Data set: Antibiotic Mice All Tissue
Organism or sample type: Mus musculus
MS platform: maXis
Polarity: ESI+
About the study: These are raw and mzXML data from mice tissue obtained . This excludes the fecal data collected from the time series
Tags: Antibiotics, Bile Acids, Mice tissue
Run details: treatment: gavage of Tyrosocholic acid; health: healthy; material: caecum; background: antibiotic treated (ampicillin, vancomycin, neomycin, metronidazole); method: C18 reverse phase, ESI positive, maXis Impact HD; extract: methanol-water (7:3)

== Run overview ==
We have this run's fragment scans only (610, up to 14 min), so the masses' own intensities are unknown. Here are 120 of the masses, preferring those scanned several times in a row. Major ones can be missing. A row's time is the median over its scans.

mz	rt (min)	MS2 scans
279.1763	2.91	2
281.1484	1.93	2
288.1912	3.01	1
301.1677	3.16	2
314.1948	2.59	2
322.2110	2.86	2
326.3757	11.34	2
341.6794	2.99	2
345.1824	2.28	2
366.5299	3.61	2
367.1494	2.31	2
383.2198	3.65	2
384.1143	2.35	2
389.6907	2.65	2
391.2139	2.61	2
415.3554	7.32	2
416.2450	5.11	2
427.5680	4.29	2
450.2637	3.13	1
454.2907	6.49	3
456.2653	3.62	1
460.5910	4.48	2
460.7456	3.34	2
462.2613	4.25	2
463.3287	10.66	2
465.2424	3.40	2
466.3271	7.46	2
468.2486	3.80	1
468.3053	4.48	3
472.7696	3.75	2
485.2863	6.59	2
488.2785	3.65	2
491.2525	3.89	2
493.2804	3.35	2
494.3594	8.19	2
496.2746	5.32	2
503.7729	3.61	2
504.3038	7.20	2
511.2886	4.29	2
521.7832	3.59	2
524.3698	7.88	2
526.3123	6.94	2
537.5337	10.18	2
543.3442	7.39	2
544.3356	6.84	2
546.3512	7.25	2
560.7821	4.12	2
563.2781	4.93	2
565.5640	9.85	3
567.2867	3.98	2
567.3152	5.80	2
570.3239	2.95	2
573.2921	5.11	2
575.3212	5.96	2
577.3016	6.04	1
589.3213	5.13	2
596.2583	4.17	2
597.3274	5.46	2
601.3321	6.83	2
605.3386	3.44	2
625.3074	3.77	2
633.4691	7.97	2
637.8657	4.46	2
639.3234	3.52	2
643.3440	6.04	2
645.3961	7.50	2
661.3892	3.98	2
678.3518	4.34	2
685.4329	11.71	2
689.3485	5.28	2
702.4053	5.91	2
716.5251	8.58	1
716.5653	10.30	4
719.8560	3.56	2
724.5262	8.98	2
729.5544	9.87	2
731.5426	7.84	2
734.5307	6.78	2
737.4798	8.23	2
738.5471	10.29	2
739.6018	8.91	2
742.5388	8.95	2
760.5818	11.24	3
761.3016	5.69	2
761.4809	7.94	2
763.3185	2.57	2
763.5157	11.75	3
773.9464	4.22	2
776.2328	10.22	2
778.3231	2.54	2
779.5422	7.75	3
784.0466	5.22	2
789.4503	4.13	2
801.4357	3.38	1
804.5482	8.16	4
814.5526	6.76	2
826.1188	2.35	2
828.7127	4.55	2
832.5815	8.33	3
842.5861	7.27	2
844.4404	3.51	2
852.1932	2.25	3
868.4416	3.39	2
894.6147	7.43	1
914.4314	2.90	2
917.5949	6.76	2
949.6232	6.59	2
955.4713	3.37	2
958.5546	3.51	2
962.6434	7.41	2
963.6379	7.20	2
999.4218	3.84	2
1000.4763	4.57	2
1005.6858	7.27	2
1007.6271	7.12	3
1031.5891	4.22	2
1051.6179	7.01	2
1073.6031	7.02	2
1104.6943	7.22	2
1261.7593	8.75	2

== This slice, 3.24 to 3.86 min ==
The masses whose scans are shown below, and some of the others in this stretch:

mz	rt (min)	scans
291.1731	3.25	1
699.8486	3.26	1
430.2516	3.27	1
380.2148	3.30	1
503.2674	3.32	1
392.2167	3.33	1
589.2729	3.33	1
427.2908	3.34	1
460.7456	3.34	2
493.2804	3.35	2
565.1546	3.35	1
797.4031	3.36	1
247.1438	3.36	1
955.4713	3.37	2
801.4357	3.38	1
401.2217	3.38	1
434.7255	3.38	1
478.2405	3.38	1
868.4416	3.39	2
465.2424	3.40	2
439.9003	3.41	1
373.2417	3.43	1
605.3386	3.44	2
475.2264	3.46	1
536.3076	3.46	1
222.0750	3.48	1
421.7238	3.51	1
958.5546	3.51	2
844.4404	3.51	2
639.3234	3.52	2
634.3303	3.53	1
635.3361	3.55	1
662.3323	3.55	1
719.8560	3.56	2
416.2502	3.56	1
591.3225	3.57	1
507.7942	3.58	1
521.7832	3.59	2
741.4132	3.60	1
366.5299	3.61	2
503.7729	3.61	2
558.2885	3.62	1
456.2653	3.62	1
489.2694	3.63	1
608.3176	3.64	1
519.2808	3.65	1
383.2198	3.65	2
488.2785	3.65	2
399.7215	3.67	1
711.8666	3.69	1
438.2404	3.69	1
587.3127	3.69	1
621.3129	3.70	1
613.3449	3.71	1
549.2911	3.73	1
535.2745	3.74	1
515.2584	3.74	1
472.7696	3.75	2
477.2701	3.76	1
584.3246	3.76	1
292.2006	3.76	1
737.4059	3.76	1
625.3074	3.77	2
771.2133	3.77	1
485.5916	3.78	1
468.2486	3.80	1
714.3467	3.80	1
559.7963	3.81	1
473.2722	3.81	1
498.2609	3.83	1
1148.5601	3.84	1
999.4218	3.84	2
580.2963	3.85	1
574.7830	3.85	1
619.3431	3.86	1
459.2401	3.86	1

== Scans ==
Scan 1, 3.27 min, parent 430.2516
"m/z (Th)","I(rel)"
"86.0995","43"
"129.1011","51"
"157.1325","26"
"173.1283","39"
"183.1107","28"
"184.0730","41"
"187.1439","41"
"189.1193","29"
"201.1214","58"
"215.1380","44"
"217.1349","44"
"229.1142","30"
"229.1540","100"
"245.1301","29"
Not annotated.

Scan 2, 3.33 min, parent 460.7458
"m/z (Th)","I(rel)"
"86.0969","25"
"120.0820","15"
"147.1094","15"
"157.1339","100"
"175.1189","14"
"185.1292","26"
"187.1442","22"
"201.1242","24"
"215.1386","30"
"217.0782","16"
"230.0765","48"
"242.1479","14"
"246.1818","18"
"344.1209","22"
Small ions: 157.1339 C8H17N2O+, 86.0969 C5H12N+.

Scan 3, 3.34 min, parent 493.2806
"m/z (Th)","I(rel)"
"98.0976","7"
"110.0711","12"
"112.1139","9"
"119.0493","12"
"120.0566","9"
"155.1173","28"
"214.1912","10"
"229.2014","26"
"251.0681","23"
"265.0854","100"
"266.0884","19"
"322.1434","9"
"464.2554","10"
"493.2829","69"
C28H37N4O4+; most likely C28H36N4O4 as [M+H]+. No structure assigned.
Peak formulas, by exact mass: m/z 493.2829 precursor | m/z 464.2554 C27H34N3O4+ (loss of CH3N) | m/z 322.1434 C20H20NO3+ (loss of C8H17N3O) | m/z 265.0854 C17H13O3+ | m/z 229.2014 C11H25N4O+ | m/z 214.1912 C11H24N3O+ | m/z 155.1173 C8H15N2O+ | m/z 119.0493 C8H7O+ | m/z 110.0711 C5H8N3+
Chance of each structure for C28H36N4O4 [M+H]+: O=C1C2c3cc(ccc3OC2c2ccc(O)cc2)C2CC(O)=NCCCN1CCCCNCCCN2, p=0.27 | O=C1CC2NCCCNCCCCN(CCCN1)C(=O)C=Cc1ccc(O)c(c1)Oc1ccc2cc1, p=0.15 | O=C1CC2NCCCNCCCCN(CCCN1)C(=O)C1c3c(cccc32)OC1c1ccc(O)cc1, p=0.14 | none of these, p=0.44

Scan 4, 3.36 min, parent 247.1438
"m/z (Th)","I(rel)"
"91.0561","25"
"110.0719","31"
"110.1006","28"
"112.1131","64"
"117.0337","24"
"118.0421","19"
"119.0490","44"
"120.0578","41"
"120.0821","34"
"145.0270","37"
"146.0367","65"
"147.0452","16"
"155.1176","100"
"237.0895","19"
Unassigned.

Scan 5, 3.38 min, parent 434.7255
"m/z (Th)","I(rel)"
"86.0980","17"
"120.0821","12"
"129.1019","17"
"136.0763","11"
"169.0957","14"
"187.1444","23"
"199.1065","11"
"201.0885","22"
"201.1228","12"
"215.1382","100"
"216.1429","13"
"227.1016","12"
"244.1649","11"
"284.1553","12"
Small ions: 136.0763 C8H10NO+.

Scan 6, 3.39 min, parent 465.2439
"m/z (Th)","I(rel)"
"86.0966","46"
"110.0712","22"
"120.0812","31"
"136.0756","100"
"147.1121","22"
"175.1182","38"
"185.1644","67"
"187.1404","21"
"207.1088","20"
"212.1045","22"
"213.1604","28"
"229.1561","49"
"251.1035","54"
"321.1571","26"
Candidate ion formulas, none certain: C21H33N6O6+ 0.64. Top candidate: [M+H]+ of C21H32N6O6. If C21H33N6O6+: assigned ions: 213.1604 C11H21N2O2+, 207.1088 C6H15N4O4+, 185.1644 C10H21N2O+, 175.1182 C6H15N4O2+, 147.1121 C6H15N2O2+, 136.0756 C8H10NO+, 110.0712 C5H8N3+, 86.0966 C5H12N+.

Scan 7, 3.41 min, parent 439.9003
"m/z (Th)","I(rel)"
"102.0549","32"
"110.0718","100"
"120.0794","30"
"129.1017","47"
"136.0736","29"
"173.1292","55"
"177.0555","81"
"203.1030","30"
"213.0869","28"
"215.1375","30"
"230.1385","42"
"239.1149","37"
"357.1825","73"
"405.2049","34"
Small ions: 102.0549 C4H8NO2+.

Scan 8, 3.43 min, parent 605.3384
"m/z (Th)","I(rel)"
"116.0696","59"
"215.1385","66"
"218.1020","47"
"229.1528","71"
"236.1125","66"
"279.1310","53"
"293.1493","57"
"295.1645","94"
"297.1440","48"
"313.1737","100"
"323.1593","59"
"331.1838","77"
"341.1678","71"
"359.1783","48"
C27H49N4O11+; most likely C27H48N4O11 as [M+H]+. No structure assigned.
Peak formulas, by exact mass: m/z 331.1838 C15H27N2O6+ | m/z 323.1593 C16H23N2O5+ | m/z 313.1737 C15H25N2O5+ | m/z 297.1440 C14H21N2O5+ | m/z 295.1645 C15H23N2O4+ | m/z 293.1493 C15H21N2O4+ | m/z 236.1125 C9H18NO6+ | m/z 229.1528 C11H21N2O3+ | m/z 218.1020 C9H16NO5+ | m/z 215.1385 C10H19N2O3+ | m/z 116.0696 C5H10NO2+

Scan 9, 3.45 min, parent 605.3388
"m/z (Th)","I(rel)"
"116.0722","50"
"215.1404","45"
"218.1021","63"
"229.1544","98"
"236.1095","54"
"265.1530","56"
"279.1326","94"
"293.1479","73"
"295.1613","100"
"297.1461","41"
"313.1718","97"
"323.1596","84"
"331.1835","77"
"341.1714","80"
C27H49N4O11+; most likely C27H48N4O11 as [M+H]+. No structure assigned.
Peak formulas, by exact mass: m/z 341.1714 C16H25N2O6+ | m/z 323.1596 C16H23N2O5+ | m/z 313.1718 C10H25N4O7+ | m/z 295.1613 C10H23N4O6+ | m/z 293.1479 C15H21N2O4+ | m/z 279.1326 C14H19N2O4+ | m/z 265.1530 C14H21N2O3+ | m/z 229.1544 C11H21N2O3+ | m/z 218.1021 C9H16NO5+ | m/z 215.1404 C13H17N3+•

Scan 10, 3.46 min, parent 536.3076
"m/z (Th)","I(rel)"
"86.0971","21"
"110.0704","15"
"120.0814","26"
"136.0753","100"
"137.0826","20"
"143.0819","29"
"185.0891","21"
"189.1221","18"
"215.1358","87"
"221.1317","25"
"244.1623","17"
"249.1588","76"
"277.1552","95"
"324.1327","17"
Ion formula probably C26H42N5O7+. This scan alone may not settle the call.
Peak formulas, by exact mass: m/z 324.1327 C15H20N2O6+• | m/z 277.1552 C15H21N2O3+ | m/z 249.1588 C14H21N2O2+ | m/z 221.1317 C17H17+ | m/z 189.1221 C8H17N2O3+ | m/z 143.0819 C6H11N2O2+ | m/z 137.0826 C6H9N4+ | m/z 136.0753 C8H10NO+ | m/z 110.0704 C5H8N3+ | m/z 86.0971 C5H12N+

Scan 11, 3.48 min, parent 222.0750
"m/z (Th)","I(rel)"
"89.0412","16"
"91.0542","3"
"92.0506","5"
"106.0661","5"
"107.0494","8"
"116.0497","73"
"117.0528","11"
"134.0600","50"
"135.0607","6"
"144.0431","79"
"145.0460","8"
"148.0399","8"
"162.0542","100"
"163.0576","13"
C11H12NO4+; most likely C11H11NO4 as [M+H]+. No structure assigned.
Peak formulas, by exact mass: m/z 162.0542 C9H8NO2+ (loss of C2H4O2) | m/z 148.0399 C8H6NO2+ (loss of C3H6O2) | m/z 144.0431 C9H6NO+ (loss of C2H6O3) | m/z 134.0600 C8H8NO+ (loss of C3H4O3) | m/z 116.0497 C8H6N+ (loss of C3H6O4) | m/z 107.0494 C7H7O+ (loss of C4H5NO3)
Chance of each structure for C11H11NO4 [M+H]+: 3,5-dihydroxy-3-(2-oxopropyl)-1H-indol-2-one, CC(=O)CC1(O)C(=O)Nc2ccc(O)cc21, p=0.22 | Methyl 5-hydroxyoxindole-3-acetate, COC(=O)CC1C(=O)Nc2ccc(O)cc21, p=0.16 | (7-hydroxy-2-oxo-3,4-dihydro-1H-quinolin-3-yl) acetate, CC(=O)OC1Cc2ccc(O)cc2NC1=O, p=0.03 | none of these, p=0.59

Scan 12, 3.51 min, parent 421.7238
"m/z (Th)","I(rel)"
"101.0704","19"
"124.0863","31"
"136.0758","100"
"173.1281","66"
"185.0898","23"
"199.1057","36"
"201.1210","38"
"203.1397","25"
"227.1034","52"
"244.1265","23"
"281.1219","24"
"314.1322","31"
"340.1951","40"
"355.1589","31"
Small ions: 136.0758 C8H10NO+, 124.0863 C6H10N3+, 101.0704 C4H9N2O+.

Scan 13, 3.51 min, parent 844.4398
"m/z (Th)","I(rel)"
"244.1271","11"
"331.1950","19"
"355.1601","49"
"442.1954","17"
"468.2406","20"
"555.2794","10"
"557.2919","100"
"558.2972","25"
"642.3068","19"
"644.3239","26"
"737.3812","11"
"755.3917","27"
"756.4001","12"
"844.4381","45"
Ion formula probably C36H62N9O14+.
Peak formulas, by exact mass: m/z 844.4381 precursor | m/z 755.3917 C33H55N8O12+ (loss of C3H7NO2) | m/z 737.3812 C33H53N8O11+ (loss of C3H9NO3)

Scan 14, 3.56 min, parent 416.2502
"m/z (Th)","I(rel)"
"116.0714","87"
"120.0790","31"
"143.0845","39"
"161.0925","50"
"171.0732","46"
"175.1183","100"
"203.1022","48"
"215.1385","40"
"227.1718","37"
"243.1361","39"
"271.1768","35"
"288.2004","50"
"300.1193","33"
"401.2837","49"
Small ions: 143.0845 C11H11+.

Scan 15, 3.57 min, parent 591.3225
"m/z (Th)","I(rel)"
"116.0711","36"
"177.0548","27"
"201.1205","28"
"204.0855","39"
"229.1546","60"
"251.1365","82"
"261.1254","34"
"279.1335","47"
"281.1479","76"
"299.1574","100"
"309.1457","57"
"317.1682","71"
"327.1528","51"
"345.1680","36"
C26H47N4O11+; most likely C26H46N4O11 as [M+H]+. No structure assigned.
Peak formulas, by exact mass: m/z 327.1528 C15H23N2O6+ | m/z 317.1682 C14H25N2O6+ | m/z 309.1457 C18H19N3O2+• | m/z 281.1479 C14H21N2O4+ | m/z 279.1335 C14H19N2O4+ | m/z 229.1546 C11H21N2O3+ | m/z 204.0855 C8H14NO5+ | m/z 177.0548 C10H9O3+ | m/z 116.0711 C5H10NO2+

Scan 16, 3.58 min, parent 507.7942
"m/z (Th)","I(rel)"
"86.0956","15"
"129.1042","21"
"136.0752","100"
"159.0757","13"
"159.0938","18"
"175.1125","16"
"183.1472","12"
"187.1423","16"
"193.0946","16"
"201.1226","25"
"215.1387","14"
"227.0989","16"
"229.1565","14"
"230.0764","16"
Small ions: 159.0757 C6H11N2O3+, 86.0956 C5H12N+.

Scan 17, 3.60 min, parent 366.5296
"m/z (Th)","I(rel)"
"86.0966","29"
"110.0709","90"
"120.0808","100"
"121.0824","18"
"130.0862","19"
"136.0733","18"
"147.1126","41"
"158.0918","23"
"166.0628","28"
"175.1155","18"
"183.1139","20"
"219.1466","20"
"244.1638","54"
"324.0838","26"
Small ions: 158.0918 C6H12N3O2+, 130.0862 C6H12NO2+, 86.0966 C5H12N+.

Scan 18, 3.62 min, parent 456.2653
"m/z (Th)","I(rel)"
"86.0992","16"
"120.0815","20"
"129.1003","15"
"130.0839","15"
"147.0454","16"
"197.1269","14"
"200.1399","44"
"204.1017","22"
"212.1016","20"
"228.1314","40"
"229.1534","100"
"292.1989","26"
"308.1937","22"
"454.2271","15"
Not annotated.

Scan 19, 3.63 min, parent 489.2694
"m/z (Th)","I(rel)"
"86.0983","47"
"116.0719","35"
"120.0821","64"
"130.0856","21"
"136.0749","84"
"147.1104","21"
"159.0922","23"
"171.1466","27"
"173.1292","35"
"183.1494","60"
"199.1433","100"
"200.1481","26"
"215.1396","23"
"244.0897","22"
Ion formula probably C25H37N4O6+.
Peak formulas, by exact mass: m/z 215.1396 C10H19N2O3+ | m/z 199.1433 C10H19N2O2+ | m/z 183.1494 C10H19N2O+ | m/z 159.0922 C10H11N2+ | m/z 136.0749 C8H10NO+ | m/z 130.0856 C6H12NO2+
Chance of each structure for C25H36N4O6 [M+H]+: CC(C)CC(N)C(=O)N1CCCC1C(=O)NC(Cc1ccc(O)cc1)C(=O)N1CCCC1C(=O)O, p=0.10 | none of these, p=0.90

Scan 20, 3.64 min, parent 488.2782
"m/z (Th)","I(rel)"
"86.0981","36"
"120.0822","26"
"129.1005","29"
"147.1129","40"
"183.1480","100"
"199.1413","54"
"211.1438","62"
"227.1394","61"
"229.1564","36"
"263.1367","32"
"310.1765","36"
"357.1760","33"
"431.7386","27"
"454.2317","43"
Not annotated.

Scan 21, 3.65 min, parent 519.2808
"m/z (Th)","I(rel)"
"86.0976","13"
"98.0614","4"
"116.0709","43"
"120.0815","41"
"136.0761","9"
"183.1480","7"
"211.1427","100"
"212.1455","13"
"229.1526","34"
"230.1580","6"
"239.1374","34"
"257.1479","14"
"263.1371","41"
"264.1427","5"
Ion formula C26H39N4O7+; adduct and structure open.
Peak formulas, by exact mass: m/z 263.1371 C14H19N2O3+ | m/z 257.1479 C12H21N2O4+ | m/z 239.1374 C12H19N2O3+ | m/z 211.1427 C11H19N2O2+ | m/z 183.1480 C10H19N2O+ | m/z 136.0761 C8H10NO+ | m/z 116.0709 C5H10NO2+

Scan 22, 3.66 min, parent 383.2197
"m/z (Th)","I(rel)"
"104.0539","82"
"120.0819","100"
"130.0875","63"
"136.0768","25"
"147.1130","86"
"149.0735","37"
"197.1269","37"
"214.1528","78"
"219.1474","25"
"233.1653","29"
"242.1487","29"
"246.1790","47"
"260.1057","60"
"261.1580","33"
Unknown.

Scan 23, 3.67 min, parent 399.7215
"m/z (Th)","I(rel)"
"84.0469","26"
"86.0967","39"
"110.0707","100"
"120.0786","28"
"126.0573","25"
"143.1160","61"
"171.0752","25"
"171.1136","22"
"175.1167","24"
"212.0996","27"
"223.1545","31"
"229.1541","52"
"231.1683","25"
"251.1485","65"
Small ions: 171.0752 C7H11N2O3+, 110.0707 C5H8N3+, 86.0967 C5H12N+.

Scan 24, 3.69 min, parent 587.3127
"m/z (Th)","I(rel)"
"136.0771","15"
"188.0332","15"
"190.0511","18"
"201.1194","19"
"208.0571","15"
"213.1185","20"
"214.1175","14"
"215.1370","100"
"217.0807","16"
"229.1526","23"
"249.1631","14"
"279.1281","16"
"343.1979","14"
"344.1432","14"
No annotation.

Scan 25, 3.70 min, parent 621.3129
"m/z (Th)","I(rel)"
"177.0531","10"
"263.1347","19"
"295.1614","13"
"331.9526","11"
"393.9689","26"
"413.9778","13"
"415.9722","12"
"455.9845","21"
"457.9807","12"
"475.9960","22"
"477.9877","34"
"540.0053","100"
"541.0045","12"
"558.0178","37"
Unknown.

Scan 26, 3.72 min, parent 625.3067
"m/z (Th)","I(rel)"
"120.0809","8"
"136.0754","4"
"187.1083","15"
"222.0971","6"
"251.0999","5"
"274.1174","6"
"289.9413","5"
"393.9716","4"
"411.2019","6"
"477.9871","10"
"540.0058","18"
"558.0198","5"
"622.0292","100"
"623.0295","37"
C29H45N4O11+; most likely C29H44N4O11 as [M+H]+. No structure assigned. Some main peaks are unassigned, so the spectrum may be mixed.

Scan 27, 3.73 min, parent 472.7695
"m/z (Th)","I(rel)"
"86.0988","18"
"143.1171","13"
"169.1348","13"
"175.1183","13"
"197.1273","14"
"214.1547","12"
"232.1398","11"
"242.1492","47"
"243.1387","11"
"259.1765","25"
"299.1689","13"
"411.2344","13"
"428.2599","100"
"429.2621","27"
No confident match or formula.

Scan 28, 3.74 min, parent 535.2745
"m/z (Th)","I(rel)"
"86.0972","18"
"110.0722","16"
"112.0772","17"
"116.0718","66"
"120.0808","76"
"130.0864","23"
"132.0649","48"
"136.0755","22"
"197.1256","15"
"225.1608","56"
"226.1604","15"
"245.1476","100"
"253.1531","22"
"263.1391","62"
Ion formula C26H39N4O8+; adduct and structure open. Likely class: Polypeptides.
Peak formulas, by exact mass: m/z 263.1391 C14H19N2O3+ | m/z 253.1531 C13H21N2O3+ | m/z 245.1476 C11H21N2O4+ | m/z 136.0755 C8H10NO+ | m/z 132.0649 C5H10NO3+ | m/z 130.0864 C6H12NO2+ | m/z 86.0972 C5H12N+

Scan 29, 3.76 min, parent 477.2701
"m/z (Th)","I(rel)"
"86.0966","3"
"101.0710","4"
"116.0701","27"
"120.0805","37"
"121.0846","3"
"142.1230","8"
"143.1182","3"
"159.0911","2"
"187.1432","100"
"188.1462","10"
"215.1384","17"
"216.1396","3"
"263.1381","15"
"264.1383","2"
C24H37N4O6+; most likely C24H36N4O6 as [M+H]+. No structure assigned. Likely class: Polypeptides.
Peak formulas, by exact mass: m/z 263.1381 C14H19N2O3+ | m/z 215.1384 C10H19N2O3+ | m/z 187.1432 C9H19N2O2+ | m/z 142.1230 C8H16NO+ | m/z 116.0701 C5H10NO2+ | m/z 101.0710 C4H9N2O+
Chance of each structure for C24H36N4O6 [M+H]+: CCC(C)C(NC(=O)C(N)C(C)O)C(=O)NC(Cc1ccccc1)C(=O)N1CCCC1C(=O)O (in silico), p=0.13 | CC(C)CC(NC(=O)C(N)C(C)O)C(=O)NC(Cc1ccccc1)C(=O)N1CCCC1C(=O)O (in silico), p=0.08 | none of these, p=0.79

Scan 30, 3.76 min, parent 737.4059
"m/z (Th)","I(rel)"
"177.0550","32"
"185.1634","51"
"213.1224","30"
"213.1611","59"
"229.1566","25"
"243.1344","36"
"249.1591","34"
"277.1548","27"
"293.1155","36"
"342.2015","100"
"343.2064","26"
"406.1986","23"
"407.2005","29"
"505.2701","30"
Ion formula probably C35H57N6O11+.
Peak formulas, by exact mass: m/z 505.2701 C21H39N5O9+• | m/z 342.2015 C16H28N3O5+ | m/z 277.1548 C15H21N2O3+ | m/z 249.1591 C14H21N2O2+ | m/z 229.1566 C14H19N3+• | m/z 213.1224 C10H17N2O3+ | m/z 177.0550 C10H9O3+
Chance of each structure for C35H56N6O11 [M+H]+: CCC(C)C(NC(=O)C(CO)NC(=O)C(Cc1ccc(O)cc1)NC(=O)C(CCC(=O)O)NC(=O)C(CC(C)C)NC(=O)C(N)CC(C)C)C(=O)O, p=0.08 | CCC(C)C(N)C(=O)NC(C(=O)NC(CO)C(=O)NC(Cc1ccc(O)cc1)C(=O)NC(CCC(=O)O)C(=O)NC(CC(C)C)C(=O)O)C(C)CC, p=0.06 | none of these, p=0.86

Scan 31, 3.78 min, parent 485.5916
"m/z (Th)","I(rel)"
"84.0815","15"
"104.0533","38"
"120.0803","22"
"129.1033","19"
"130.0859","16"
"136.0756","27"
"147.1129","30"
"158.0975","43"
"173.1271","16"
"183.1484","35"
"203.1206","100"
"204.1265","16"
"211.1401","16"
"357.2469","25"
Small ions: 136.0756 C8H10NO+, 84.0815 C5H10N+.

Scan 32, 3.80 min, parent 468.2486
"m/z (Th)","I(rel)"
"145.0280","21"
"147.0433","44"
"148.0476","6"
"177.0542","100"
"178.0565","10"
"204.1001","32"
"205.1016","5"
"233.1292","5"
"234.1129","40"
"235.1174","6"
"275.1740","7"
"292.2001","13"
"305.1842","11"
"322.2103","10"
Ion formula C26H34N3O5+; adduct and structure open.
Peak formulas, by exact mass: m/z 322.2103 C17H28N3O3+ (loss of C9H6O2) | m/z 305.1842 C17H25N2O3+ (loss of C9H9NO2) | m/z 292.2001 C16H26N3O2+ (loss of C10H8O3) | m/z 275.1740 C16H23N2O2+ (loss of C10H11NO3) | m/z 234.1129 C13H16NO3+ | m/z 233.1292 C13H17N2O2+ | m/z 177.0542 C10H9O3+ | m/z 147.0433 C9H7O2+ | m/z 145.0280 C9H5O2+

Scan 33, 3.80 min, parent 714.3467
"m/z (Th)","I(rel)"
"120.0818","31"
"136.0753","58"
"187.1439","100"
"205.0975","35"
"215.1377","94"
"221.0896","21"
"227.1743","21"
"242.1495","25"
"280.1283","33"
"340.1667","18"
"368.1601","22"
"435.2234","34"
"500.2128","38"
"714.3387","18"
C34H48N7O10+; most likely C34H47N7O10 as [M+H]+. No structure assigned.
Peak formulas, by exact mass: m/z 714.3387 precursor | m/z 500.2128 C24H30N5O7+ | m/z 242.1495 C11H20N3O3+ | m/z 227.1743 C12H23N2O2+ | m/z 215.1377 C10H19N2O3+ | m/z 205.0975 C11H13N2O2+ | m/z 187.1439 C9H19N2O2+ | m/z 136.0753 C8H10NO+

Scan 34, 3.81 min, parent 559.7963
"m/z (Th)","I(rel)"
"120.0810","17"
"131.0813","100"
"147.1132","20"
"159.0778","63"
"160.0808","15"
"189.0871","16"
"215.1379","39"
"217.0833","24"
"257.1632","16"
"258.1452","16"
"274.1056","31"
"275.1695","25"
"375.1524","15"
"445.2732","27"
Not annotated.

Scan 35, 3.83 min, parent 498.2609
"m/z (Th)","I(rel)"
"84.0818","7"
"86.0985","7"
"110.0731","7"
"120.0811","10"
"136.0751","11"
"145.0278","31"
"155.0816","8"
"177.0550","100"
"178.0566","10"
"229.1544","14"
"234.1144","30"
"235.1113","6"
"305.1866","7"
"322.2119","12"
C27H36N3O6+; most likely C27H35N3O6 as [M+H]+. No structure assigned.
Peak formulas, by exact mass: m/z 322.2119 C17H28N3O3+ (loss of C10H8O3) | m/z 305.1866 C17H25N2O3+ (loss of C10H11NO3) | m/z 235.1113 C17H15O+ | m/z 234.1144 C16H14N2+• | m/z 229.1544 C11H21N2O3+ | m/z 177.0550 C10H9O3+ | m/z 155.0816 C7H11N2O2+ | m/z 145.0278 C9H5O2+ | m/z 136.0751 C8H10NO+

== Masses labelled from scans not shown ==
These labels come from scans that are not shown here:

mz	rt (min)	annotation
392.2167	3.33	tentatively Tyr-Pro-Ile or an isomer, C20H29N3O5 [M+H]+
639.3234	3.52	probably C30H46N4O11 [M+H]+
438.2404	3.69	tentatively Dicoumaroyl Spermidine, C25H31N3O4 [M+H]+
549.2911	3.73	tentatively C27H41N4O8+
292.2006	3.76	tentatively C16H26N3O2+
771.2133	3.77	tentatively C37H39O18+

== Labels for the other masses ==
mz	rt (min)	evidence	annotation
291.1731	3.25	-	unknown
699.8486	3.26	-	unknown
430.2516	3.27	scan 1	unknown
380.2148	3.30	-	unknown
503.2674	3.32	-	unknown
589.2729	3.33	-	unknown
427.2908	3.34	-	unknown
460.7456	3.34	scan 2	unknown
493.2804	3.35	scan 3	probably C28H36N4O4 [M+H]+
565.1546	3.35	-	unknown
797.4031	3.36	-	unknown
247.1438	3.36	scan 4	unknown
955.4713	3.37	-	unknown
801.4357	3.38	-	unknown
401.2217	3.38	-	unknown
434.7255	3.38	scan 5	unknown
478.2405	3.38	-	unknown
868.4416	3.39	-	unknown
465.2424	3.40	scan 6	unknown
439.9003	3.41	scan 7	unknown
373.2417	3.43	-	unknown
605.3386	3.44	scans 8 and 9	probably C27H48N4O11 [M+H]+
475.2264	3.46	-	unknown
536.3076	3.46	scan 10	tentatively C26H42N5O7+
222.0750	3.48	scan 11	probably C11H11NO4 [M+H]+
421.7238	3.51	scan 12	unknown
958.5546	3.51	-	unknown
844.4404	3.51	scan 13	tentatively C36H62N9O14+
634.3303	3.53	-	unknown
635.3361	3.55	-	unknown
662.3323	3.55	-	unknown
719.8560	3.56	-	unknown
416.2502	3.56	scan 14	unknown
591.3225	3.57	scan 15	probably C26H46N4O11 [M+H]+
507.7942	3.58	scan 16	unknown
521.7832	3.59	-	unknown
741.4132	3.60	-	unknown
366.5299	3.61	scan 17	unknown
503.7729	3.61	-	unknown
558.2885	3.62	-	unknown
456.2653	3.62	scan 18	unknown
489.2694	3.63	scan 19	tentatively C25H37N4O6+
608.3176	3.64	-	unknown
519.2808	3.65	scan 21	C26H39N4O7+
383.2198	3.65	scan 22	unknown
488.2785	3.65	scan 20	unknown
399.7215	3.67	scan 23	unknown
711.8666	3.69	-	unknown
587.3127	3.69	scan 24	unknown
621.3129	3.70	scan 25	unknown
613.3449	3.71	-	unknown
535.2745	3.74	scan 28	C26H39N4O8+
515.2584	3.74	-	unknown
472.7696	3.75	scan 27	unknown
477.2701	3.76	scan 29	probably C24H36N4O6 [M+H]+
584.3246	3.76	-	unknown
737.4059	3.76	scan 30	tentatively C35H57N6O11+
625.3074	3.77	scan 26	probably C29H44N4O11 [M+H]+ (the spectrum may be mixed)
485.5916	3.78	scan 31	unknown
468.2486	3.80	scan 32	C26H34N3O5+
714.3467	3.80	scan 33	probably C34H47N7O10 [M+H]+
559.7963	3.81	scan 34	unknown
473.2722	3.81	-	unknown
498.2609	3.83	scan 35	probably C27H35N3O6 [M+H]+
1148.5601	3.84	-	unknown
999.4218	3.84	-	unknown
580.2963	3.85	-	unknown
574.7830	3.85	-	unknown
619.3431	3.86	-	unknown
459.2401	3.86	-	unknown